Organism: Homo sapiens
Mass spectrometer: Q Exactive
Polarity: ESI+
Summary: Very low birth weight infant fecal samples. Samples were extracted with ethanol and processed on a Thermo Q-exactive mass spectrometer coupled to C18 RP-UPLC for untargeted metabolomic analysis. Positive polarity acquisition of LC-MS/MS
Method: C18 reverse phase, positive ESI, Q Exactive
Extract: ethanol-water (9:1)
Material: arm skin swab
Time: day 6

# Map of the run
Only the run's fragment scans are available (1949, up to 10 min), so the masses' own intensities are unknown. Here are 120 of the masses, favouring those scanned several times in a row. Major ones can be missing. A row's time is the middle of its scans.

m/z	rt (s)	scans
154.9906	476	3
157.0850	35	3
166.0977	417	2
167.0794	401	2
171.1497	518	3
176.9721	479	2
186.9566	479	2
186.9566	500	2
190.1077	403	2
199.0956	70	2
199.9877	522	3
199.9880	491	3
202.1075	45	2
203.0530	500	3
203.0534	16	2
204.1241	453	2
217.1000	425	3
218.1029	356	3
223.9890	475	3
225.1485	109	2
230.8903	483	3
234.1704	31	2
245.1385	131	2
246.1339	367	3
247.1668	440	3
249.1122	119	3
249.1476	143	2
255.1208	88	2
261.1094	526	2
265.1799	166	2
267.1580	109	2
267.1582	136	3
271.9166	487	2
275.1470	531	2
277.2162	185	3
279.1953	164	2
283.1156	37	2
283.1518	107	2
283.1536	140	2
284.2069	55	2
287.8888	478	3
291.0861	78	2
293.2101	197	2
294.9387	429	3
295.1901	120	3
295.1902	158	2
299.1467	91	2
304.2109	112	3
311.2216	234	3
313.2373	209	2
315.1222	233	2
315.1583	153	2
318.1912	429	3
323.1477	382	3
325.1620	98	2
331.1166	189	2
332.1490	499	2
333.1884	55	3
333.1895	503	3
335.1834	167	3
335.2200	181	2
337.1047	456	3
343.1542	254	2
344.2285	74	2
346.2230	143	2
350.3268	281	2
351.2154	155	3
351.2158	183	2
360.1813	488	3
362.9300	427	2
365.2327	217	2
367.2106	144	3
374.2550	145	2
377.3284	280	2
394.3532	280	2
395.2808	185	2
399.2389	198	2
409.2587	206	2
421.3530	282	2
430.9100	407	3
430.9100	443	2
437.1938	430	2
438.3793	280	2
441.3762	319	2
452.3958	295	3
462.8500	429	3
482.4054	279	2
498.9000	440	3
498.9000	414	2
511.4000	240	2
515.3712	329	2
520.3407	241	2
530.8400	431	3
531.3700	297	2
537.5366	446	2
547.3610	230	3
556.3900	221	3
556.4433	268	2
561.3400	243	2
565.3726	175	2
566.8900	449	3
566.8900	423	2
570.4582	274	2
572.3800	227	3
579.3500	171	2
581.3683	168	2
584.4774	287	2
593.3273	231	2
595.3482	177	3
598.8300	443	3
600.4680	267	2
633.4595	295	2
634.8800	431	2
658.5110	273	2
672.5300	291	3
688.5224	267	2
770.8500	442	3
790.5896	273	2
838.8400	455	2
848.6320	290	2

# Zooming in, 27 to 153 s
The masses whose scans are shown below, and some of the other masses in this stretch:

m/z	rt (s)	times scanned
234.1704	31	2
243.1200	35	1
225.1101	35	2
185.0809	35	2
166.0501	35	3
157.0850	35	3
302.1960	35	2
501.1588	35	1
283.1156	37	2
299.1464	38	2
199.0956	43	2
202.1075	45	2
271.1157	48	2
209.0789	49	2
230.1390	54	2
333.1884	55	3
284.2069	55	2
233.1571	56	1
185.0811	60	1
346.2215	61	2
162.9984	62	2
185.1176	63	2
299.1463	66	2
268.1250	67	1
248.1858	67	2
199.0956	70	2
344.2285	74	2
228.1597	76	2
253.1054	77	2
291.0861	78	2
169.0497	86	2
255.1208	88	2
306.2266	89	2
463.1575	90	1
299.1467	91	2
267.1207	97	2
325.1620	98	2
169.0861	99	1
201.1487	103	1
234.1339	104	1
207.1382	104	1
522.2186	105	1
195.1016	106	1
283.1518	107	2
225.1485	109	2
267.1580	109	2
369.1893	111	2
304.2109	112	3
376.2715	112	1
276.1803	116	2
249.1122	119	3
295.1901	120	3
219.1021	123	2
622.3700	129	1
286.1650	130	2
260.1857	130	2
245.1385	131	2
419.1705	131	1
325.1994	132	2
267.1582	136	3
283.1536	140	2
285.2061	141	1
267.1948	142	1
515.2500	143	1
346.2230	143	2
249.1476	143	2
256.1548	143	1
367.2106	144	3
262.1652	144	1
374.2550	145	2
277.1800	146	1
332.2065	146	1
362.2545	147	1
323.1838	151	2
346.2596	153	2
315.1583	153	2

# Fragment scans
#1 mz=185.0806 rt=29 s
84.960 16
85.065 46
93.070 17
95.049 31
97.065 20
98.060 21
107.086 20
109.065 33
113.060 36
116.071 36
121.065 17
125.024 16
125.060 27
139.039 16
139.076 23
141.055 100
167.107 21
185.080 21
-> Ion C9H13O4+, likely [M+H]+ of C9H12O4; structure open. Estimated probability 0.79.
Annotated peaks: 185.080 C9H13O4+ (precursor); 141.055 C7H9O3+ loss of C2H4O; 139.076 C8H11O2+ loss of CH2O2; 139.039 C7H7O3+ loss of C2H6O; 125.060 C7H9O2+ loss of C2H4O2; 125.024 C6H5O3+ loss of C3H8O; 121.065 C8H9O+ loss of CH2O2 + H2O; 113.060 C6H9O2+ loss of C3H4O2; 109.065 C7H9O+ loss of C2H4O3; 107.086 C8H11+ loss of CH2O4; 97.065 C6H9O+ loss of C3H4O3; 95.049 C6H7O+ loss of C3H6O3; 93.070 C7H9+ loss of C2H4O4; 85.065 C5H9O+

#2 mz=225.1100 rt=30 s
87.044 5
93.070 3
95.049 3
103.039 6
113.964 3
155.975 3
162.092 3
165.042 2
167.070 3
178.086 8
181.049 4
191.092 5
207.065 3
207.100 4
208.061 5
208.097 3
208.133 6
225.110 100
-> Mass differences fit H2O to 207.100. Low-mass fragments fit 103.039 C4H7O3+, 87.044 C4H7O2+.

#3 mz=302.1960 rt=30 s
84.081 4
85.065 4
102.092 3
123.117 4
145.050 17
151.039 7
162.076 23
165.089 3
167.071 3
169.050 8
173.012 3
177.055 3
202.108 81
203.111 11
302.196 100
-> [M+H]+ of C15H27NO5; best candidate, uncertain: CC1(C)CC(OC(=O)CCC(=O)O)CC(C)(C)N1CCO. This scan alone may not settle the call. Estimated probability 0.63.
Annotated peaks: 302.196 C15H28NO5+ (precursor); 202.108 C9H16NO4+; 162.076 C6H12NO4+; 151.039 C8H7O3+; 145.050 C6H9O4+; 123.117 C9H15+; 85.065 C5H9O+; 84.081 C5H10N+
Candidates for C15H27NO5 [M+H]+, with the chance of each: 0.63 CC1(C)CC(OC(=O)CCC(=O)O)CC(C)(C)N1CCO; 0.37 none of these

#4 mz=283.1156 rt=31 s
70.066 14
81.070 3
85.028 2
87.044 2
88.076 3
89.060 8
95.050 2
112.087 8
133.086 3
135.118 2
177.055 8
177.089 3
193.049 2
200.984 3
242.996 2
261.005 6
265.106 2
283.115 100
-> Mass differences fit H2O to 265.106. Low-mass fragments fit 95.050 C6H7O+, 89.060 C4H9O2+, 88.076 C4H10NO+, 87.044 C4H7O2+, 85.028 C4H5O2+, 81.070 C6H9+, 70.066 C4H8N+. Possible markers: 89.060 (polyethylene glycol unit), 70.066 (proline immonium).

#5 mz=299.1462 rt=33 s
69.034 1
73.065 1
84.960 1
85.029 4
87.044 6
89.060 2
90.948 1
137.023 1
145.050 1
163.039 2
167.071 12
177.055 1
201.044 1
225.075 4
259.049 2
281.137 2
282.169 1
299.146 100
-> Ion formula probably C13H24NaO6+. This scan alone may not settle the call.

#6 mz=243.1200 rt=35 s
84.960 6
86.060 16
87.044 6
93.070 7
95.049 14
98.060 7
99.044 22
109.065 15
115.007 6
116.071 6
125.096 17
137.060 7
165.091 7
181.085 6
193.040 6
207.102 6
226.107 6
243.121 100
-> Ion formula probably C10H20NaO5+. This ion alone may not settle the call. Estimated probability 0.83.
Annotated peaks: 243.121 C10H20NaO5+ (precursor); 181.085 C8H14NaO3+ loss of C2H6O2; 165.091 C10H13O2+; 137.060 C8H9O2+; 125.096 C8H13O+; 109.065 C7H9O+; 99.044 C5H7O2+; 95.049 C6H7O+; 93.070 C7H9+; 87.044 C4H7O2+

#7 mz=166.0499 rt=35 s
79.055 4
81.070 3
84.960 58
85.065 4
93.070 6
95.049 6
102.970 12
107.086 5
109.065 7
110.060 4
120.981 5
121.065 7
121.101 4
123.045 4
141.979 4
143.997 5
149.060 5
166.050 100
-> Ion formula probably C8H8NO3+. This scan alone may not settle the call.

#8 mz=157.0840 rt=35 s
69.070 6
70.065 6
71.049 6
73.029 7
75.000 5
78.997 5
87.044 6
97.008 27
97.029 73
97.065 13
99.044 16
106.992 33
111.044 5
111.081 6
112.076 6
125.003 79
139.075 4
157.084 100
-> Ion formula probably C6H14NaO3+. Much of the strong signal is not assigned to this ion.

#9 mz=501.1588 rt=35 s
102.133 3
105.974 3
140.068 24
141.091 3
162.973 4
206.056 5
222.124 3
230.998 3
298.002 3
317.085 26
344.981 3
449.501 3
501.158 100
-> The ion is C20H30NaO13+. This scan alone may not settle the call.

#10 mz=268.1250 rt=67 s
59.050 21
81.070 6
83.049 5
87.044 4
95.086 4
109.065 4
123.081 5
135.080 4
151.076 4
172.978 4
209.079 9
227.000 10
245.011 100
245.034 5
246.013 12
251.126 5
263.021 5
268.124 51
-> Low-mass fragments fit 59.050 C3H7O+.

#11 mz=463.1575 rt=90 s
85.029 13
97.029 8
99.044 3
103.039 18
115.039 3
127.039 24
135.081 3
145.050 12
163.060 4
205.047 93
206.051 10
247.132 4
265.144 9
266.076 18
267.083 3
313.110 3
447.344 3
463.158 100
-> [M+Na]+ of C21H28O10; best candidate, uncertain: COc1cc(C(O)C(CO)Oc2c(OC)cc(C(O)C(O)CO)cc2OC)ccc1O. This scan alone may not settle the call. Estimated probability 0.54.
Annotated peaks: 463.158 C21H28NaO10+ (precursor); 266.076 C11H15NaO6+•; 265.144 C15H21O4+; 247.132 C13H20NaO3+; 205.047 C9H10NaO4+; 145.050 C6H9O4+; 127.039 C6H7O3+; 103.039 C4H7O3+; 97.029 C5H5O2+; 85.029 C4H5O2+
Candidates for C21H28O10 [M+Na]+, with the chance of each: 0.54 COc1cc(C(O)C(CO)Oc2c(OC)cc(C(O)C(O)CO)cc2OC)ccc1O; 0.46 none of these

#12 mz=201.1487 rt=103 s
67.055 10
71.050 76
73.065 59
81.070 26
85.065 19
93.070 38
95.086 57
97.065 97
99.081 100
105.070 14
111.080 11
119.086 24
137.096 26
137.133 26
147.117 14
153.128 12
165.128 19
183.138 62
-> Ion C11H21O3+, likely [M+H]+ of C11H20O3; structure open. Estimated probability 0.87.
Annotated peaks: 183.138 C11H19O2+ loss of H2O; 165.128 C11H17O+ loss of 2 H2O; 153.128 C10H17O+ loss of CH4O2; 147.117 C11H15+ loss of 3 H2O; 137.133 C10H17+ loss of CH2O2 + H2O; 137.096 C9H13O+; 119.086 C9H11+; 111.080 C7H11O+ loss of C4H10O2; 105.070 C8H9+; 99.081 C6H11O+; 97.065 C6H9O+; 95.086 C7H11+; 93.070 C7H9+; 85.065 C5H9O+; 81.070 C6H9+; 73.065 C4H9O+; 71.050 C4H7O+; 67.055 C5H7+

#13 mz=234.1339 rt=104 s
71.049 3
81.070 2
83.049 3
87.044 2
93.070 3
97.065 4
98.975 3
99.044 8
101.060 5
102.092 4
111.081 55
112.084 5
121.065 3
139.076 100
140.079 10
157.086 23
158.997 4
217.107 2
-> Ion C10H20NO5+, likely [M+NH4]+ of C10H16O5; structure open. Estimated probability 0.97.
Annotated peaks: 157.086 C8H13O3+ loss of C2H7NO2; 139.076 C8H11O2+; 111.081 C7H11O+; 101.060 C5H9O2+; 99.044 C5H7O2+; 97.065 C6H9O+

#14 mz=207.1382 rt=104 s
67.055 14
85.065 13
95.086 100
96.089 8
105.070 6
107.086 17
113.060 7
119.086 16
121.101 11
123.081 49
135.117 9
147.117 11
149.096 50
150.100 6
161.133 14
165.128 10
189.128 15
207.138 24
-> The ion is C13H19O2+. Estimated probability 1.00.
Annotated peaks: 207.138 C13H19O2+ (precursor); 189.128 C13H17O+ loss of H2O; 165.128 C11H17O+ loss of C2H2O; 161.133 C12H17+ loss of CH2O2; 149.096 C10H13O+ loss of C3H6O; 147.117 C11H15+ loss of C2H4O2; 135.117 C10H15+ loss of C3H4O2; 123.081 C8H11O+ loss of C5H8O; 121.101 C9H13+ loss of C4H6O2; 119.086 C9H11+ loss of C4H8O2; 113.060 C6H9O2+ loss of C7H10; 107.086 C8H11+; 105.070 C8H9+; 95.086 C7H11+; 85.065 C5H9O+; 67.055 C5H7+

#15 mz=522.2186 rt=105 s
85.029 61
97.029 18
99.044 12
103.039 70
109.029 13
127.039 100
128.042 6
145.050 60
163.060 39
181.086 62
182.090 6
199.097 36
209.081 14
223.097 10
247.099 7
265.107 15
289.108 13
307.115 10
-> Ion C22H36NO13+, likely [M+NH4]+ of C22H32O13; structure open. Estimated probability 0.99.
Annotated peaks: 265.107 C14H17O5+; 223.097 C12H15O4+; 209.081 C11H13O4+; 199.097 C10H15O4+; 181.086 C10H13O3+; 163.060 C6H11O5+; 145.050 C6H9O4+; 127.039 C6H7O3+; 109.029 C6H5O2+; 103.039 C4H7O3+; 99.044 C5H7O2+; 97.029 C5H5O2+; 85.029 C4H5O2+

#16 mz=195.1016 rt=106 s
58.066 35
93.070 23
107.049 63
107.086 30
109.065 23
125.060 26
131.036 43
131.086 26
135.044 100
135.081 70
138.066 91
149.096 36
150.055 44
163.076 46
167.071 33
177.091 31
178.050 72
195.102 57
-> The ion is C11H15O3+. Estimated probability 1.00.
Annotated peaks: 195.102 C11H15O3+ (precursor); 177.091 C11H13O2+ loss of H2O; 167.071 C9H11O3+ loss of C2H4; 163.076 C10H11O2+ loss of CH4O; 149.096 C10H13O+ loss of CH2O2; 135.081 C9H11O+ loss of C2H4O2; 135.044 C8H7O2+ loss of C3H8O; 131.086 C10H11+ loss of CH2O2 + H2O; 125.060 C7H9O2+ loss of C4H6O; 109.065 C7H9O+ loss of C4H6O2; 107.086 C8H11+ loss of C3H4O3; 107.049 C7H7O+ loss of C4H8O2; 93.070 C7H9+
Candidates, with the chance of each: 0.19 2-(2-oxopropyl)-3,5,6,7-tetrahydro-2H-1-benzofuran-4-one, CC(=O)CC1CC2=C(CCCC2=O)O1 as [M+H]+; 0.10 6-hydroxy-5-methylramulosin, CC1CC2C(=C(O)CC(O)C2C)C(=O)O1 as [M+H-H2O]+; 0.10 2-acetyl-2-methyl-3,5,6,7-tetrahydro-1-benzofuran-4-one, CC(=O)C1(C)CC2=C(CCCC2=O)O1 as [M+H]+; 0.61 none of these

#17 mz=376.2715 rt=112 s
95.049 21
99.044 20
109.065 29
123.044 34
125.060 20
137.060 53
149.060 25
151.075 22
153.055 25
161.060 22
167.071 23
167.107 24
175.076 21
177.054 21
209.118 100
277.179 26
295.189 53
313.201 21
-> Ranked ion formulas (unconfirmed): C19H38NO6+, score 0.33. Low-mass fragments fit 153.055 C8H9O3+, 125.060 C7H9O2+.

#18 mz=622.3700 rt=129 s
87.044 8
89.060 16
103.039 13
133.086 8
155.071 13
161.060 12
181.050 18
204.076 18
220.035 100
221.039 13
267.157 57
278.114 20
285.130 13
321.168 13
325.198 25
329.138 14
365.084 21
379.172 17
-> Low-mass fragments fit 155.071 C8H11O3+, 103.039 C4H7O3+, 89.060 C4H9O2+, 87.044 C4H7O2+. Possible markers: 89.060 (polyethylene glycol unit).

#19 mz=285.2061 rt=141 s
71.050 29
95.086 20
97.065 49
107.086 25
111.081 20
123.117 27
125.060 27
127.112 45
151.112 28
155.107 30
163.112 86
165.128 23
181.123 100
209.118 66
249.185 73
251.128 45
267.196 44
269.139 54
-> The ion is C16H29O4+. Estimated probability 0.93.
Annotated peaks: 267.196 C16H27O3+ loss of H2O; 249.185 C16H25O2+ loss of 2 H2O; 181.123 C11H17O2+; 165.128 C11H17O+; 155.107 C9H15O2+; 151.112 C10H15O+; 127.112 C8H15O+; 125.060 C7H9O2+; 123.117 C9H15+; 111.081 C7H11O+; 107.086 C8H11+; 97.065 C6H9O+; 95.086 C7H11+; 71.050 C4H7O+

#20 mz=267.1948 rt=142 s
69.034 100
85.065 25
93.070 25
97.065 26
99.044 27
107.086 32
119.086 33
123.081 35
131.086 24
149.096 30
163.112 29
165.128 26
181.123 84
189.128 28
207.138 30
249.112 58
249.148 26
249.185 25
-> The ion is C16H27O3+. Estimated probability 0.98.
Annotated peaks: 249.185 C16H25O2+ loss of H2O; 207.138 C13H19O2+ loss of C3H8O; 189.128 C13H17O+; 181.123 C11H17O2+ loss of C5H10O; 165.128 C11H17O+; 163.112 C11H15O+; 149.096 C10H13O+; 131.086 C10H11+; 123.081 C8H11O+; 119.086 C9H11+; 107.086 C8H11+; 99.044 C5H7O2+; 97.065 C6H9O+; 93.070 C7H9+; 85.065 C5H9O+; 69.034 C4H5O+

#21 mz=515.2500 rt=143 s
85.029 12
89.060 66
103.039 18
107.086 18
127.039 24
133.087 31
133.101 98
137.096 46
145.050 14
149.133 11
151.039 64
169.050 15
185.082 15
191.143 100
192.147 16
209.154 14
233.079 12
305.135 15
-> Ion C25H39O11+, likely [M+H]+ of C25H38O11; structure open. Estimated probability 0.96.
Annotated peaks: 209.154 C13H21O2+; 191.143 C13H19O+; 185.082 C9H13O4+; 169.050 C8H9O4+; 151.039 C8H7O3+; 149.133 C11H17+; 145.050 C6H9O4+; 137.096 C9H13O+; 133.101 C10H13+; 133.087 C6H13O3+; 127.039 C6H7O3+; 107.086 C8H11+; 103.039 C4H7O3+; 89.060 C4H9O2+; 85.029 C4H5O2+
Candidates for C25H38O11 [M+H]+, with the chance of each: 0.08 CC1=CC(=O)CC(C)(C)C1C=CC(C)OC1OC(CO)C(O)C(OC(=O)CC(C)(O)CC(=O)O)C1O (in silico); 0.07 CC1=CC(=O)CC(C)(C)C1C=CC(C)OC1OC(COC(=O)CC(C)(O)CC(=O)O)C(O)C(O)C1O (in silico); 0.85 none of these

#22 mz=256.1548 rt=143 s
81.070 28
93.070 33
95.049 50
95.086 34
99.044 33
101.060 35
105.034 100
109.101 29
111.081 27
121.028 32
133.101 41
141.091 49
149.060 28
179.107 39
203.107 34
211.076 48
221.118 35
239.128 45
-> Ion C13H22NO4+, likely [M+NH4]+ of C13H18O4; structure open. Estimated probability 0.91.
Annotated peaks: 239.128 C13H19O4+ loss of NH3; 221.118 C13H17O3+ loss of H2O + NH3; 203.107 C13H15O2+ loss of 2 H2O + NH3; 179.107 C11H15O2+ loss of C2H7NO2; 141.091 C8H13O2+; 133.101 C10H13+; 121.028 C7H5O2+; 111.081 C7H11O+; 109.101 C8H13+; 105.034 C7H5O+; 101.060 C5H9O2+; 99.044 C5H7O2+; 95.086 C7H11+; 95.049 C6H7O+; 93.070 C7H9+; 81.070 C6H9+

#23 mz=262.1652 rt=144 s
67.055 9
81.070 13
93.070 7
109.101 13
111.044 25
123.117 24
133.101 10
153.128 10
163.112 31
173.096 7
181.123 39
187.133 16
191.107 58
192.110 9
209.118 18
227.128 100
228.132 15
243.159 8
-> Ion C12H24NO5+, likely [M+NH4]+ of C12H20O5; structure open. Estimated probability 0.97.
Annotated peaks: 227.128 C12H19O4+ loss of H2O + NH3; 209.118 C12H17O3+ loss of 2 H2O + NH3; 191.107 C12H15O2+; 187.133 C10H19O3+ loss of C2H5NO2; 181.123 C11H17O2+; 173.096 C12H13O+; 163.112 C11H15O+; 153.128 C10H17O+; 133.101 C10H13+; 123.117 C9H15+; 111.044 C6H7O2+; 109.101 C8H13+; 93.070 C7H9+; 81.070 C6H9+; 67.055 C5H7+

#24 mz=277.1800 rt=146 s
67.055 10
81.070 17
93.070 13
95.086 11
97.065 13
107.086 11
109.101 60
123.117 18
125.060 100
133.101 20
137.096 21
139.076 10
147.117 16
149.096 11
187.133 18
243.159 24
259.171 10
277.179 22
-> The ion is C17H25O3+. Estimated probability 1.00.
Annotated peaks: 277.179 C17H25O3+ (precursor); 259.171 C17H23O2+ loss of H2O; 187.133 C10H19O3+ loss of C7H6; 149.096 C10H13O+; 147.117 C11H15+; 139.076 C8H11O2+; 137.096 C9H13O+; 133.101 C10H13+; 125.060 C7H9O2+; 123.117 C9H15+; 109.101 C8H13+; 107.086 C8H11+; 97.065 C6H9O+; 95.086 C7H11+; 93.070 C7H9+; 81.070 C6H9+; 67.055 C5H7+

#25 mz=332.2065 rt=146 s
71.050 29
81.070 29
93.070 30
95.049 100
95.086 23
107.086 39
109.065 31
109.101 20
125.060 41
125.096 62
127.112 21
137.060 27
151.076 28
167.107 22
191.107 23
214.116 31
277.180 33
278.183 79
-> Ion C16H30NO6+, likely [M+NH4]+ of C16H26O6; structure open. Estimated probability 0.95.
Annotated peaks: 167.107 C10H15O2+; 151.076 C9H11O2+; 137.060 C8H9O2+; 127.112 C8H15O+; 125.096 C8H13O+; 125.060 C7H9O2+; 109.101 C8H13+; 109.065 C7H9O+; 107.086 C8H11+; 95.086 C7H11+; 95.049 C6H7O+; 93.070 C7H9+; 81.070 C6H9+; 71.050 C4H7O+

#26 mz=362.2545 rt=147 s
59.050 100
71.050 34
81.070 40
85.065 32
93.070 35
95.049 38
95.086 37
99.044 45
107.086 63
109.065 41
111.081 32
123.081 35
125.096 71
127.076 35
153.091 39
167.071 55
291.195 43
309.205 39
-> Ion C18H36NO6+, likely [M+NH4]+ of C18H32O6; structure open. Estimated probability 0.99.
Annotated peaks: 309.205 C18H29O4+ loss of 2 H2O + NH3; 291.195 C18H27O3+; 167.071 C9H11O3+; 153.091 C9H13O2+; 127.076 C7H11O2+; 125.096 C8H13O+; 123.081 C8H11O+; 111.081 C7H11O+; 109.065 C7H9O+; 107.086 C8H11+; 99.044 C5H7O2+; 95.086 C7H11+; 95.049 C6H7O+; 93.070 C7H9+; 85.065 C5H9O+; 81.070 C6H9+; 71.050 C4H7O+; 59.050 C3H7O+
Candidates for C18H32O6 [M+NH4]+, with the chance of each: 0.06 delta14-10-PhytoF, CCC(O)C=CC1OC(C(O)CCCCCCCC(=O)O)CC1O; 0.05 delta14-9-PhytoF, CCC(O)C=CC(O)C1CC(O)C(CCCCCCCC(=O)O)O1; 0.04 FA 18:2+4O, CCC(O)C1CC(O)C(C=CC(O)CCCCCCCC(=O)O)O1; 0.85 none of these

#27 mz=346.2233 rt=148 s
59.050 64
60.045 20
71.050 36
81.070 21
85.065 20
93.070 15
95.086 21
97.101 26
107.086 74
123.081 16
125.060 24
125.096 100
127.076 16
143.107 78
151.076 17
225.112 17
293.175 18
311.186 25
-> Ion C17H32NO6+, likely [M+NH4]+ of C17H28O6; structure open. Estimated probability 0.83.
Annotated peaks: 311.186 C17H27O5+ loss of H2O + NH3; 293.175 C17H25O4+ loss of 2 H2O + NH3; 151.076 C9H11O2+; 143.107 C8H15O2+; 127.076 C7H11O2+; 125.096 C8H13O+; 125.060 C7H9O2+; 123.081 C8H11O+; 107.086 C8H11+; 97.101 C7H13+; 95.086 C7H11+; 93.070 C7H9+; 85.065 C5H9O+; 81.070 C6H9+; 71.050 C4H7O+; 59.050 C3H7O+

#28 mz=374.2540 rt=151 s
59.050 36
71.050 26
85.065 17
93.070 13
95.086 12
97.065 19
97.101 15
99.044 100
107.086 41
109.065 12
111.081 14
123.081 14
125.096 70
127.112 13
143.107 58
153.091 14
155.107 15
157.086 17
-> Ion C19H36NO6+, likely [M+NH4]+ of C19H32O6; structure open. Estimated probability 0.94.
Annotated peaks: 157.086 C8H13O3+; 155.107 C9H15O2+; 153.091 C9H13O2+; 143.107 C8H15O2+; 127.112 C8H15O+; 125.096 C8H13O+; 123.081 C8H11O+; 111.081 C7H11O+; 109.065 C7H9O+; 107.086 C8H11+; 99.044 C5H7O2+; 97.101 C7H13+; 97.065 C6H9O+; 95.086 C7H11+; 93.070 C7H9+; 85.065 C5H9O+; 71.050 C4H7O+; 59.050 C3H7O+

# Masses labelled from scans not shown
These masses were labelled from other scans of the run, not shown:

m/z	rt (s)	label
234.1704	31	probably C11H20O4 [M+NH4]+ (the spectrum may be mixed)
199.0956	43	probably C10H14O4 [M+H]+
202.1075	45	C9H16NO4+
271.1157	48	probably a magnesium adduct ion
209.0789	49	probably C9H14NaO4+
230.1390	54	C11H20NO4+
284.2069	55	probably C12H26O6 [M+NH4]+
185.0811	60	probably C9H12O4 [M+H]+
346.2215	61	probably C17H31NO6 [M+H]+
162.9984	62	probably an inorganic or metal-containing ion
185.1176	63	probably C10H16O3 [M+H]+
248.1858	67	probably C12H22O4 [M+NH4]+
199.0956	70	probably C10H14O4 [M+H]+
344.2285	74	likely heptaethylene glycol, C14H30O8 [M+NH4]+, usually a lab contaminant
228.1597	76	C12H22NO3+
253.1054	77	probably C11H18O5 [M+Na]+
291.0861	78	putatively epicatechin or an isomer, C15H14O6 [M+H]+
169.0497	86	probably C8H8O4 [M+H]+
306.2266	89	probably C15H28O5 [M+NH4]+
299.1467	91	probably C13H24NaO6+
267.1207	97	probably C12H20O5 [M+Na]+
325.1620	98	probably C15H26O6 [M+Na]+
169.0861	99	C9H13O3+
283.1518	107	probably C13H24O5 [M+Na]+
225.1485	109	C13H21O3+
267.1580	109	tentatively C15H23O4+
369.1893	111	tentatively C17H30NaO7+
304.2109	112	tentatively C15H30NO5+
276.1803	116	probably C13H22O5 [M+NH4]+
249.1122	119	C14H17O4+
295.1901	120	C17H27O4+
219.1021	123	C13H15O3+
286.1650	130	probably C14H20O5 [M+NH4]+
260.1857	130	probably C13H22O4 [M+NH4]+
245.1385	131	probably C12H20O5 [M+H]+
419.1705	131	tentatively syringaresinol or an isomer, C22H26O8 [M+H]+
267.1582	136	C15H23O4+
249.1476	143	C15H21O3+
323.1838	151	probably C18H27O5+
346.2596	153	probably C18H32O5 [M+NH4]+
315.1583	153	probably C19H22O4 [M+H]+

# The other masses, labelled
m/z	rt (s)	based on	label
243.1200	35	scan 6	tentatively C10H20NaO5+
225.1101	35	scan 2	unlabelled
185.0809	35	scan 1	probably C9H12O4 [M+H]+
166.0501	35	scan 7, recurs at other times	tentatively C8H8NO3+ (perhaps background, or a peak's tail)
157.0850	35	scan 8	tentatively C6H14NaO3+ (the spectrum may be mixed)
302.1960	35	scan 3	tentatively CC1(C)CC(OC(=O)CCC(=O)O)CC(C)(C)N1CCO, C15H27NO5 [M+H]+, usually a lab contaminant
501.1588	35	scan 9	probably C20H30NaO13+
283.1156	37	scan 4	unlabelled
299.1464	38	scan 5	tentatively C13H24NaO6+
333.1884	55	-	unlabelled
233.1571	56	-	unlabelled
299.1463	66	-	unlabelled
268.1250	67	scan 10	unlabelled
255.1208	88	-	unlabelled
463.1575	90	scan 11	tentatively COc1cc(C(O)C(CO)Oc2c(OC)cc(C(O)C(O)CO)cc2OC)ccc1O, C21H28O10 [M+Na]+
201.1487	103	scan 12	probably C11H20O3 [M+H]+
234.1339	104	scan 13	probably C10H16O5 [M+NH4]+
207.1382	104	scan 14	C13H19O2+
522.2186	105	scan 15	probably C22H32O13 [M+NH4]+
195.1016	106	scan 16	C11H15O3+
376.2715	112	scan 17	unlabelled
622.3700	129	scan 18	unlabelled
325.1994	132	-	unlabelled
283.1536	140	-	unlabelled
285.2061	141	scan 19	C16H29O4+
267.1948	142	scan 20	C16H27O3+
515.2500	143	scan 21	probably C25H38O11 [M+H]+
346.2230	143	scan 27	probably C17H28O6 [M+NH4]+
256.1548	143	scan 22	probably C13H18O4 [M+NH4]+
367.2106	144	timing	probably [M+Na]+ of the molecule that gives 362.2545 (C18H32O6)
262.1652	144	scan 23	probably C12H20O5 [M+NH4]+
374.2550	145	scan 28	probably C19H32O6 [M+NH4]+
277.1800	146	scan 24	C17H25O3+
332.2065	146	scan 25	probably C16H26O6 [M+NH4]+
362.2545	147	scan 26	probably C18H32O6 [M+NH4]+

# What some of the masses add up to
- At 147 s, 2 masses probably come from one molecule, C18H32O6: 362.2545 [M+NH4]+ and 367.2106 [M+Na]+.